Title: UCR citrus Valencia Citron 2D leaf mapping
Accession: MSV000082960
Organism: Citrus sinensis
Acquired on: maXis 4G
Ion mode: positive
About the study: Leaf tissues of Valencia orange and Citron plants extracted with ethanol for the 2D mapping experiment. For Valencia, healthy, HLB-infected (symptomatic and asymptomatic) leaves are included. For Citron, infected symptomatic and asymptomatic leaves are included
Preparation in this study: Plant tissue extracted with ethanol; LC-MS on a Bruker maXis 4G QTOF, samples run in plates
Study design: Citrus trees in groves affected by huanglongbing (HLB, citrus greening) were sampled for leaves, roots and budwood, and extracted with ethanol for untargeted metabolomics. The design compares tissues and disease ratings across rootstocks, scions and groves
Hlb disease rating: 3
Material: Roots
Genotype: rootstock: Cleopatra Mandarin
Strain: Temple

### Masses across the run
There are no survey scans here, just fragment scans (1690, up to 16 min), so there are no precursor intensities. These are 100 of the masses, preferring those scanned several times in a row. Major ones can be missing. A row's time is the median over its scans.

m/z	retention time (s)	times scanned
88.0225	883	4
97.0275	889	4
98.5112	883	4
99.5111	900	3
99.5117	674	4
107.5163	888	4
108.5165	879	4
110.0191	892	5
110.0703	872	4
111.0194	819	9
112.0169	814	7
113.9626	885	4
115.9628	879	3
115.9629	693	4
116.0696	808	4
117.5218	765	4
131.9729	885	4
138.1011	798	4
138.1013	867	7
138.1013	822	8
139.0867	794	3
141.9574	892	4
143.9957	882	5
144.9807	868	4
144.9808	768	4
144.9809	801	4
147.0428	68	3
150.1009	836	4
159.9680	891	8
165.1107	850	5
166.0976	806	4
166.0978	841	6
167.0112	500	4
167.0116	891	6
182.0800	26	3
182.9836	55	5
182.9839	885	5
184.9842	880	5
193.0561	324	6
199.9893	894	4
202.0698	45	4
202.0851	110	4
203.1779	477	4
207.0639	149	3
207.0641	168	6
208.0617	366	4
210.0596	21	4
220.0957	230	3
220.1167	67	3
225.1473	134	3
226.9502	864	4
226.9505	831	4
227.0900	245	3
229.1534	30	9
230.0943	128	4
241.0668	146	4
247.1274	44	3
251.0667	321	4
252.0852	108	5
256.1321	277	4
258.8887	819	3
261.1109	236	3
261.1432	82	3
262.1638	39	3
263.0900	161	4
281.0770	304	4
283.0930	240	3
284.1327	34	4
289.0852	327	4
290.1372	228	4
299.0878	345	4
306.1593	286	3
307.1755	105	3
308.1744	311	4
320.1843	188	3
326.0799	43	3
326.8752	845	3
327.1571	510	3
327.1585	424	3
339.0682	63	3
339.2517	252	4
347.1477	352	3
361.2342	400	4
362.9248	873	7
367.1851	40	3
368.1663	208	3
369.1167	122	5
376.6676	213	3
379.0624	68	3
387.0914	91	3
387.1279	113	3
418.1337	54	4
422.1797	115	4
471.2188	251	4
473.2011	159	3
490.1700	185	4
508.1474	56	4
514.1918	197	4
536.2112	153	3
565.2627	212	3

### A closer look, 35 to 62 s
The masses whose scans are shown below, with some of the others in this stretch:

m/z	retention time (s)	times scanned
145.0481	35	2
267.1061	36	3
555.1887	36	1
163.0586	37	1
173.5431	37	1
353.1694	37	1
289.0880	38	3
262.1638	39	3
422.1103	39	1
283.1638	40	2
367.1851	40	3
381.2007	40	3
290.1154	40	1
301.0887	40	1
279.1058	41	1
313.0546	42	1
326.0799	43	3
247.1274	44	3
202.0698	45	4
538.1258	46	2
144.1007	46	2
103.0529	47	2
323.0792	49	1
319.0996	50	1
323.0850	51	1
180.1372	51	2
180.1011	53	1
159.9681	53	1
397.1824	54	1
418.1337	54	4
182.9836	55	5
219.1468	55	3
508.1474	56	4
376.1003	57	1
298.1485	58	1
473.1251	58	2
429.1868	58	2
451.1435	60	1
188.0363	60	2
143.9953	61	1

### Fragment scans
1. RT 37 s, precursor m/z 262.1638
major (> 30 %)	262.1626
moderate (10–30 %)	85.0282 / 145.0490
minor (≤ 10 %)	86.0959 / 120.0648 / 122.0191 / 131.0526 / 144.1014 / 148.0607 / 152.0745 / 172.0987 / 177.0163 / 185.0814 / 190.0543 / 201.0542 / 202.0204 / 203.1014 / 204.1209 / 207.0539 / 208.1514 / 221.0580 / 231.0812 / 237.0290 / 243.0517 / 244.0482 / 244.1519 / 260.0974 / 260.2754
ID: [M+H]+ of CAR 5:0;O, C12H23NO5 (rule-based lipid annotation).
Fragment ions:
85.0282: C4H5O2+ (C8H19NO3 lost)
86.0959: C5H12N+ (C7H12O5 lost)
120.0648: C4H10NO3+ (C8H14O2 lost)
144.1014: C7H14NO2+ (C5H10O3 lost)
145.0490: C6H9O4+ (C6H15NO lost)
204.1209: C9H18NO4+ (C3H6O lost)
244.1519: C12H22NO4+ (H2O lost)
262.1626: C12H24NO5+ precursor

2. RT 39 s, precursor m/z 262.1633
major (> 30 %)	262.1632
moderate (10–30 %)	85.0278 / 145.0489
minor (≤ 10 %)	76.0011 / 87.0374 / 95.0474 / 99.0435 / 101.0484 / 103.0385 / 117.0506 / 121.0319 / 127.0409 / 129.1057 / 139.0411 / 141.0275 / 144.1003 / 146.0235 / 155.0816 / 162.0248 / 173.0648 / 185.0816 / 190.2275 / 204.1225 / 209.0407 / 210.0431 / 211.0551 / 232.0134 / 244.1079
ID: Level 3: CAR 5:0;O | C12H23NO5 | [M+H]+.
Fragment ions:
85.0278: C4H5O2+ (C8H19NO3 lost)
99.0435: C5H7O2+ (C7H17NO3 lost)
103.0385: C4H7O3+ (C8H17NO2 lost)
144.1003: C7H14NO2+ (C5H10O3 lost)
145.0489: C6H9O4+ (C6H15NO lost)
204.1225: C9H18NO4+ (C3H6O lost)
262.1632: C12H24NO5+ precursor

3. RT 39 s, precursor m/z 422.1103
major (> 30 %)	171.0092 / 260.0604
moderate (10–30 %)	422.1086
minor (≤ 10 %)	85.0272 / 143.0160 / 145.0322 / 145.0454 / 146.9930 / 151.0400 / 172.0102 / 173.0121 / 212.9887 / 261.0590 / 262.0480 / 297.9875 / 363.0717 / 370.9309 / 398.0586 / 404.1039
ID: Likely formula C16H23NO10S ([M+H]+, ion C16H24NO10S+). Estimated probability 0.90.
Fragment ions:
143.0160: C6H7O2S+
171.0092: C7H7O3S+
260.0604: C6H14NO10+ (C10H10S lost)
261.0590: C10H13O8+ (C6H11NO2S lost)
422.1086: C16H24NO10S+ precursor

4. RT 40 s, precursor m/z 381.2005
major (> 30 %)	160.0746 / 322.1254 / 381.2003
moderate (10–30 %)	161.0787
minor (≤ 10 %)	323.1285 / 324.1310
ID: Likely formula C19H28N2O6 ([M+H]+, ion C19H29N2O6+). Estimated probability 0.74.
Candidates, with the chance of each:
C[N+](C)(C)CCc1c[nH]c2ccc(OC3OC(CO)C(O)C(O)C3O)cc12 as [M]+ (0.16)
CCN(C)CCc1c[nH]c2ccc(OC3OC(CO)C(O)C(O)C3O)cc12 as [M+H]+ (0.14)
CC(C)NCCc1c[nH]c2ccc(OC3OC(CO)C(O)C(O)C3O)cc12 as [M+H]+ (in silico) (0.05)
CCN(C)CCc1c[nH]c2cc(OC3OC(CO)C(O)C(O)C3O)ccc12 as [M+H]+ (0.04)
none of these (0.61)
Fragment ions:
160.0746: C10H10NO+
322.1254: C16H20NO6+ (C3H9N lost)
381.2003: C19H29N2O6+ precursor

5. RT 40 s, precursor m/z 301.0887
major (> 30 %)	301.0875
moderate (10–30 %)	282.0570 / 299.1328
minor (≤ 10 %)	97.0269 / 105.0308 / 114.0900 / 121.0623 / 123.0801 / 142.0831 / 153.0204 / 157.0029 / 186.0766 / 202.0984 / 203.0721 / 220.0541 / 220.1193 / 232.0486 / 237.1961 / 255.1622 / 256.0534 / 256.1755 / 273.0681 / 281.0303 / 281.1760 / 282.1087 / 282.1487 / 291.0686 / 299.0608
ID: Composition C11H18NaO8+; not identified further. This ion alone may not settle the call.

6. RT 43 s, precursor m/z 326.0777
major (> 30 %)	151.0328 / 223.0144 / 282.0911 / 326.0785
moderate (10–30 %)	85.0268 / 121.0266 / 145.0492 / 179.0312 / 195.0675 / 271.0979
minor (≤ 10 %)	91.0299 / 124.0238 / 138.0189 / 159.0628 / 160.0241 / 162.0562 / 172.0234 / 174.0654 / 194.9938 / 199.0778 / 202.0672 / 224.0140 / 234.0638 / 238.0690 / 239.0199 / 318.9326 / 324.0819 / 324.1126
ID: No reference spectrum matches. No formula scored well. Low-mass fragments fit 172.0234 C6H6NO5+.

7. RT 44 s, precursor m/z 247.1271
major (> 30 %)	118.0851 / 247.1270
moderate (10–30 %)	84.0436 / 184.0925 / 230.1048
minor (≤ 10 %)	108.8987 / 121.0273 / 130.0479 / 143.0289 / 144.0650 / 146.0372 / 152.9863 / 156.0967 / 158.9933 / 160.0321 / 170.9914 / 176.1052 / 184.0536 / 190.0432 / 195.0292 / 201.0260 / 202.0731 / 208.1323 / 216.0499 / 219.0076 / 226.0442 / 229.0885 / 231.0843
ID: Likely formula C10H18N2O5 ([M+H]+, ion C10H19N2O5+). Estimated probability 0.90. Class: Carboxylic acids and derivatives.
Candidates for C10H18N2O5 [M+H]+, with the chance of each:
gamma-glutamylvaline, CC(C)C(NC(=O)CCC(N)C(=O)O)C(=O)O (0.38)
2-amino-5-[[(1S)-1-carboxybutyl]amino]-5-oxopentanoic acid, CCCC(NC(=O)CCC(N)C(=O)O)C(=O)O (0.16)
none of these (0.46)
Fragment ions:
84.0436: C4H6NO+ (C6H13NO4 lost)
118.0851: C5H12NO2+ (C5H7NO3 lost)
121.0273: C7H5O2+
144.0650: C6H10NO3+ (C4H9NO2 lost)
247.1270: C10H19N2O5+ precursor

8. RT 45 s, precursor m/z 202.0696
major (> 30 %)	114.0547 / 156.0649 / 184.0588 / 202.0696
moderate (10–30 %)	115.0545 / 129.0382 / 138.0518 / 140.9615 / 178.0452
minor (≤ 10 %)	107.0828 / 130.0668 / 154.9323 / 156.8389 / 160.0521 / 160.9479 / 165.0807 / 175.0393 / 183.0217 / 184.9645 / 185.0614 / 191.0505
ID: Composition C8H12NO5+; not identified further. Estimated probability 0.96.
Fragment ions:
114.0547: C5H8NO2+ (C3H4O3 lost)
156.0649: C7H10NO3+ (CH2O2 lost)
184.0588: C8H10NO4+ (H2O lost)
202.0696: C8H12NO5+ precursor

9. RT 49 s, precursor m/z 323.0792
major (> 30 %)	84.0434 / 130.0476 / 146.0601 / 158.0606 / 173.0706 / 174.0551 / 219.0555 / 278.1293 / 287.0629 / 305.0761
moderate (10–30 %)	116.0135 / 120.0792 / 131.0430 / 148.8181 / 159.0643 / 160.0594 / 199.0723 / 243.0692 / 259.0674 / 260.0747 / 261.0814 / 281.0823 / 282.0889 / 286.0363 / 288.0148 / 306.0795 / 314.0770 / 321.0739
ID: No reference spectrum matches. No formula scored well. Low-mass fragments fit 120.0792 C8H10N+, 84.0434 C4H6NO+. Often a marker: 120.0792 (phenylalanine immonium), 84.0434 (glutamate or glutamine fragment); isomers are possible.

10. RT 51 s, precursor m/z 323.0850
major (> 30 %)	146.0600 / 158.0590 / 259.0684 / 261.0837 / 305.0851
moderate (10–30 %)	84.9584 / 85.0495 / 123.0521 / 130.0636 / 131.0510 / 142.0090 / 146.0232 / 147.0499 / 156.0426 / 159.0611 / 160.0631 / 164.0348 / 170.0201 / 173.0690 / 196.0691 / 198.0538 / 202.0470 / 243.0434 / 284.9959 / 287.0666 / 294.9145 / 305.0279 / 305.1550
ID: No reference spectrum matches. No formula scored well. Precursor loses CH2O2 + H2O to 259.0684. Low-mass fragments fit 130.0636 C9H8N+. Often a marker: 130.0636 (indole methylene); isomers are possible.

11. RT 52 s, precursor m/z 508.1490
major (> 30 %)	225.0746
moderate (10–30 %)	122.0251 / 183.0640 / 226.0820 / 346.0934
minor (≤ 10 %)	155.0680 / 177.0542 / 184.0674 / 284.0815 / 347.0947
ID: Likely formula C20H29NO12S ([M+H]+, ion C20H30NO12S+). Estimated probability 0.95.
Candidates for C20H29NO12S [M+H]+, with the chance of each:
COc1cc(C(CC(=O)O)SCC(N)C(=O)OC2OC(CO)C(O)C(O)C2O)cc(OC)c1O (in silico) (0.11)
COc1cc(C(CC(=O)OC2OC(CO)C(O)C(O)C2O)SCC(N)C(=O)O)cc(OC)c1O (in silico) (0.03)
none of these (0.86)
Fragment ions:
177.0542: C10H9O3+
183.0640: C9H11O4+
225.0746: C11H13O5+
226.0820: C11H14O5+•
346.0934: C14H20NO7S+ (C6H10O5 lost)

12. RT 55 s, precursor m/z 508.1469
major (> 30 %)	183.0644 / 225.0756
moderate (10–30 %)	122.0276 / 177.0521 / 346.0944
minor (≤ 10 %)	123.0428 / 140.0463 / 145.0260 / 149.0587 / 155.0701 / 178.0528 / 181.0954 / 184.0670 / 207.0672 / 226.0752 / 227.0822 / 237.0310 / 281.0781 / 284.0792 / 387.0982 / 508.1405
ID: Likely formula C20H29NO12S ([M+H]+, ion C20H30NO12S+). Estimated probability 0.95.
Candidates for C20H29NO12S [M+H]+, with the chance of each:
COc1cc(C(CC(=O)O)SCC(N)C(=O)OC2OC(CO)C(O)C(O)C2O)cc(OC)c1O (in silico) (0.11)
COc1cc(C(CC(=O)OC2OC(CO)C(O)C(O)C2O)SCC(N)C(=O)O)cc(OC)c1O (in silico) (0.03)
none of these (0.86)
Fragment ions:
123.0428: C7H7O2+
149.0587: C9H9O2+
155.0701: C8H11O3+
183.0644: C9H11O4+
225.0756: C14H11NO2+•
508.1405: C20H30NO12S+ precursor

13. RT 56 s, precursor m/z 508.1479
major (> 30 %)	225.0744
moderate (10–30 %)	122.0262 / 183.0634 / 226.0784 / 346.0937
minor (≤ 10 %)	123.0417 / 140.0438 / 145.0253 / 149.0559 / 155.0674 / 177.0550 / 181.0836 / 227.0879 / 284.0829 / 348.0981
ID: Likely formula C20H29NO12S ([M+H]+, ion C20H30NO12S+). Estimated probability 0.96.
Candidates for C20H29NO12S [M+H]+, with the chance of each:
COc1cc(C(CC(=O)O)SCC(N)C(=O)OC2OC(CO)C(O)C(O)C2O)cc(OC)c1O (in silico) (0.11)
COc1cc(C(CC(=O)OC2OC(CO)C(O)C(O)C2O)SCC(N)C(=O)O)cc(OC)c1O (in silico) (0.03)
none of these (0.86)
Fragment ions:
122.0262: C3H8NO2S+
183.0634: C9H11O4+
225.0744: C11H13O5+
346.0937: C14H20NO7S+ (C6H10O5 lost)

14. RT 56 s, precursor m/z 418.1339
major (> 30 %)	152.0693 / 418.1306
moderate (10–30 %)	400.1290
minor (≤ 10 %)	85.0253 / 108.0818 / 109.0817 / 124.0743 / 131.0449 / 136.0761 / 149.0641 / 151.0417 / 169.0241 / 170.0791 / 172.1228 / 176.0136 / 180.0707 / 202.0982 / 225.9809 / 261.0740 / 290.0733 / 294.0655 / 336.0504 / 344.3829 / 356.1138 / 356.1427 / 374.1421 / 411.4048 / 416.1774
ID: Likely formula C17H23NO11 ([M+H]+, ion C17H24NO11+). A better scan would help confirm this. Estimated probability 0.70.
Candidates for C17H23NO11 [M+H]+, with the chance of each:
Cc1ncc(COC2OC(COC(=O)CC(=O)O)C(O)C(O)C2O)c(CO)c1O (0.27)
none of these (0.73)
Fragment ions:
124.0743: C7H10NO+
152.0693: C8H10NO2+
170.0791: C8H12NO3+
225.9809: C4H4NO10+ (C13H20O lost)
261.0740: C14H13O5+
374.1421: C16H24NO9+ (CO2 lost)
418.1306: C17H24NO11+ precursor

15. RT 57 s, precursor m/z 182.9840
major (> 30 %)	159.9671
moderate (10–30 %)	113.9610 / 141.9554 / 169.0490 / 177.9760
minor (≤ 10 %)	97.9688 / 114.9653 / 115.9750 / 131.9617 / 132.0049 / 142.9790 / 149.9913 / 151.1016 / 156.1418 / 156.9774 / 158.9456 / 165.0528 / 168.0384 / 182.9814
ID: Likely inorganic or metal-containing ion. Estimated probability 0.80.

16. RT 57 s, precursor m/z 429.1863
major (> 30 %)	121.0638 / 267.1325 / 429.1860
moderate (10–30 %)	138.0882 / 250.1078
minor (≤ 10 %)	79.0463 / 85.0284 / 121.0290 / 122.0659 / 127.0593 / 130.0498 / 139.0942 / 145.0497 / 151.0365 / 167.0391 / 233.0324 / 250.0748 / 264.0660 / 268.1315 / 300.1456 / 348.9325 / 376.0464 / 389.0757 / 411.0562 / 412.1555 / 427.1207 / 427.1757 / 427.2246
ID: Likely formula C19H28N2O9 ([M+H]+, ion C19H29N2O9+). Estimated probability 0.94.
Candidates for C19H28N2O9 [M+H]+, with the chance of each:
NC(CCC(=O)NCCc1ccc(OC2OC(CO)C(O)C(O)C2O)cc1)C(=O)O (in silico) (0.18)
NC(=O)CCC(NCCc1ccc(OC2OC(CO)C(O)C(O)C2O)cc1)C(=O)O (in silico) (0.04)
none of these (0.78)
Fragment ions:
85.0284: C4H5O2+
121.0638: C8H9O+
130.0498: C5H8NO3+
250.1078: C16H14N2O+•
267.1325: C13H19N2O4+ (C6H10O5 lost)
268.1315: C17H18NO2+
412.1555: C19H26NO9+ (NH3 lost)
429.1860: C19H29N2O9+ precursor

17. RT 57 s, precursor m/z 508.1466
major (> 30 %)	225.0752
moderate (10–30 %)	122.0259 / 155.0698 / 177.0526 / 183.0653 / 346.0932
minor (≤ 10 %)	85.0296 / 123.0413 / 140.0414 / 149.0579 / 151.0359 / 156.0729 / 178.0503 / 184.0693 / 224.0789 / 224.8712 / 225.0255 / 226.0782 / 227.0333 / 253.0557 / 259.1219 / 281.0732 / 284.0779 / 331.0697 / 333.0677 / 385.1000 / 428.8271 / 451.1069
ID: Likely formula C20H29NO12S ([M+H]+, ion C20H30NO12S+). Estimated probability 0.94.
Candidates for C20H29NO12S [M+H]+, with the chance of each:
COc1cc(C(CC(=O)O)SCC(N)C(=O)OC2OC(CO)C(O)C(O)C2O)cc(OC)c1O (in silico) (0.11)
COc1cc(C(CC(=O)OC2OC(CO)C(O)C(O)C2O)SCC(N)C(=O)O)cc(OC)c1O (in silico) (0.03)
none of these (0.86)
Fragment ions:
122.0259: C3H8NO2S+
149.0579: C9H9O2+
155.0698: C8H11O3+
177.0526: C10H9O3+
225.0752: C11H13O5+
284.0779: C9H18NO7S+
346.0932: C14H20NO7S+ (C6H10O5 lost)

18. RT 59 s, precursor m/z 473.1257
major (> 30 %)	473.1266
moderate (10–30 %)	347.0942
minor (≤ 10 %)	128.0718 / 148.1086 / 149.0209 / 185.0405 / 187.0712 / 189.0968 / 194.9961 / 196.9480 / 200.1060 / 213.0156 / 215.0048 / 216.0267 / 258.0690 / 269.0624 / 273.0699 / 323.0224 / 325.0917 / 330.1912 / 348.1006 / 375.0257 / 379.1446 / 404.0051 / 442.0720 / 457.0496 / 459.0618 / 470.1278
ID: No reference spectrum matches. No formula scored well. Precursor loses C12H20O10 to 149.0209.

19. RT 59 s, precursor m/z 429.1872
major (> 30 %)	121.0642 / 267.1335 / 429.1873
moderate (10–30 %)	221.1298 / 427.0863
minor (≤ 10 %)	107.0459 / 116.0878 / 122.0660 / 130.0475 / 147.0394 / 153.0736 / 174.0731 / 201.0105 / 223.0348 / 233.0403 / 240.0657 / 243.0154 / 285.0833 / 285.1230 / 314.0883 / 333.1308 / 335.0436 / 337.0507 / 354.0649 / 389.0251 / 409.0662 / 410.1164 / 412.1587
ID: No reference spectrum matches. No formula scored well. Precursor loses C6H10O5 to 267.1335. Low-mass fragments fit 121.0642 C8H9O+.

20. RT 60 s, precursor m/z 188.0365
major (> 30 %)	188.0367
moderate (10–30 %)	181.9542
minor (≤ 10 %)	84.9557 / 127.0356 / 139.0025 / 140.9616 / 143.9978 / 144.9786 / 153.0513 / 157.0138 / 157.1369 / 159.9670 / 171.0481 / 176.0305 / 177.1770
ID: Ion formula probably C7H10NO3S+. A better scan would help confirm this.

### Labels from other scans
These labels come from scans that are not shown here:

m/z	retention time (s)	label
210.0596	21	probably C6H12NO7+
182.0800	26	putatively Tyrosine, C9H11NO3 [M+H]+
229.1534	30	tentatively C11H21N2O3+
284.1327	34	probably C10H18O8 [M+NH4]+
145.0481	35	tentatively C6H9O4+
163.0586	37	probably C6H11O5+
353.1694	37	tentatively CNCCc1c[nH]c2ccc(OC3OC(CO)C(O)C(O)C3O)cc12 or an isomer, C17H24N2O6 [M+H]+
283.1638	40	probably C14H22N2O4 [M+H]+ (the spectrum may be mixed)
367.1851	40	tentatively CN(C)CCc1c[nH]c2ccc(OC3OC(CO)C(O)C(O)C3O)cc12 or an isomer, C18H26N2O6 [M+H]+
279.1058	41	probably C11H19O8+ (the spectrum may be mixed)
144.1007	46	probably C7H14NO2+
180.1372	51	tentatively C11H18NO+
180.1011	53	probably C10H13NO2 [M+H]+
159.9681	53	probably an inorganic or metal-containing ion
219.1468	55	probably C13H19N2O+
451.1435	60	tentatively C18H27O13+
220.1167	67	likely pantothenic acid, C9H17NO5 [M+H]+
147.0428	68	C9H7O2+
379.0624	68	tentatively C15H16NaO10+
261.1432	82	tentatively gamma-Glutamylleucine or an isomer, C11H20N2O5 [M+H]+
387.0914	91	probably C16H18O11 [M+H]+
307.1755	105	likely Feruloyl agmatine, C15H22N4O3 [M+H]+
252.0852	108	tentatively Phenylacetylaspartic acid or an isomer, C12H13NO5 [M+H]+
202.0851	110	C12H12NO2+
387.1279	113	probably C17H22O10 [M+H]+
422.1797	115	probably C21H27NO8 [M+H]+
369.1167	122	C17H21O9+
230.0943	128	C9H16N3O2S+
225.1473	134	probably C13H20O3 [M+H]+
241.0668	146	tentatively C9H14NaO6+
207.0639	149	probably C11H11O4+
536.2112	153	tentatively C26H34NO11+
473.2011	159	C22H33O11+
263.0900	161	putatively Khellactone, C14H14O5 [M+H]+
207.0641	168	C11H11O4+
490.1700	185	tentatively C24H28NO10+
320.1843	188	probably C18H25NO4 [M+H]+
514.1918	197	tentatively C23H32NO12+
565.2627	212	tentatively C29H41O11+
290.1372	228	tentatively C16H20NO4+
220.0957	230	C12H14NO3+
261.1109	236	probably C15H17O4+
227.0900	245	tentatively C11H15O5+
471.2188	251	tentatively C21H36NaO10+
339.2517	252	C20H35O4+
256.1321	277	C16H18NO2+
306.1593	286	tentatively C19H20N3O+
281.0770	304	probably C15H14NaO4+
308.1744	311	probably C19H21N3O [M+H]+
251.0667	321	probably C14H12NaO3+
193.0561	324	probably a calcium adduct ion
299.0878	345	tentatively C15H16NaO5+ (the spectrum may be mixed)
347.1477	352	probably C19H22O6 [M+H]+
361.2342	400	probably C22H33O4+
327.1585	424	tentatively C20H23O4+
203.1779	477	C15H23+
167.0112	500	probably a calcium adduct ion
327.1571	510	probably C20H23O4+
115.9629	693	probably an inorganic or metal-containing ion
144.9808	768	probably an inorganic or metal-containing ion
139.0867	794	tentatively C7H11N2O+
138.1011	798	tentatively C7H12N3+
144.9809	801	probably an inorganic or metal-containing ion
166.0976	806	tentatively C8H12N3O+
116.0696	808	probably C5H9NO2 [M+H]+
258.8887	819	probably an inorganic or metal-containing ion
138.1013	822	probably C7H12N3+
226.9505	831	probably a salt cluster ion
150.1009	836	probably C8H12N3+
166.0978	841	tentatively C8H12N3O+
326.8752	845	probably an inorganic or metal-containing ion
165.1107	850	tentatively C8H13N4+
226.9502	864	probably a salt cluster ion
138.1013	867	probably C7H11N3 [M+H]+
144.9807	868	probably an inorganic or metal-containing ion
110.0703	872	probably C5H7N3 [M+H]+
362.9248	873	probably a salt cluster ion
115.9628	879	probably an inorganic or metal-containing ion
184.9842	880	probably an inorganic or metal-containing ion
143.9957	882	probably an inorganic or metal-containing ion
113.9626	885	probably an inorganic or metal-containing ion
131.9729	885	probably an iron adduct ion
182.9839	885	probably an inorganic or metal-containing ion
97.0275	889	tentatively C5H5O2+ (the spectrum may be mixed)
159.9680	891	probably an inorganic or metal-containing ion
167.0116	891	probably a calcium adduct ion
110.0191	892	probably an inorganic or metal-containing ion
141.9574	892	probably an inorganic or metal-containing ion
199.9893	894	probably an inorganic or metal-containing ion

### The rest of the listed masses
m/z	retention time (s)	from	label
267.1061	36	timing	probably [M+H]+ of the molecule that gives 284.1327 (C10H18O8)
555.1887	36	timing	probably [2M+Na]+ of the molecule that gives 284.1327 (C10H18O8)
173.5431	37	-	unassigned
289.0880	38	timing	probably [M+Na]+ of the molecule that gives 284.1327 (C10H18O8)
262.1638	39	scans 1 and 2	CAR 5:0;O, C12H23NO5 [M+H]+
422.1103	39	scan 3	probably C16H23NO10S [M+H]+
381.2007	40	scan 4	probably C19H28N2O6 [M+H]+
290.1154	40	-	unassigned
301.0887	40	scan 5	probably C11H18NaO8+
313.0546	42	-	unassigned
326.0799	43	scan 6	unassigned
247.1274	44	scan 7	probably C10H18N2O5 [M+H]+
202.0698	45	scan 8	C8H12NO5+
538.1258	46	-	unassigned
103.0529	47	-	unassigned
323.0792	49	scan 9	unassigned
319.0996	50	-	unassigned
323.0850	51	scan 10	unassigned
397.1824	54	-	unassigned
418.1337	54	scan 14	probably C17H23NO11 [M+H]+
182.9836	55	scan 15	probably an inorganic or metal-containing ion
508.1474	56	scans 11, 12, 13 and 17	probably C20H29NO12S [M+H]+
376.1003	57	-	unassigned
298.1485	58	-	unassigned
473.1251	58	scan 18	unassigned
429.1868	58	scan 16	probably C19H28N2O9 [M+H]+
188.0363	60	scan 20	tentatively C7H10NO3S+
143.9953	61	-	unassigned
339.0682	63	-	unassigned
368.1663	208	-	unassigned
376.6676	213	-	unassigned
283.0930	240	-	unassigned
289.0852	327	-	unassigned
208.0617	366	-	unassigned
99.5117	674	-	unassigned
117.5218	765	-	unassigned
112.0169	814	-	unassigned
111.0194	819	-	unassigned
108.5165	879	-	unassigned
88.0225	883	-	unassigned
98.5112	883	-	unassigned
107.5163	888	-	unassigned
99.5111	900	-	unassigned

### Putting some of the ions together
- At 34 s, 4 masses probably come from one molecule, C10H18O8: 284.1327 [M+NH4]+, 267.1061 [M+H]+, 289.0880 [M+Na]+ and 555.1887 [2M+Na]+.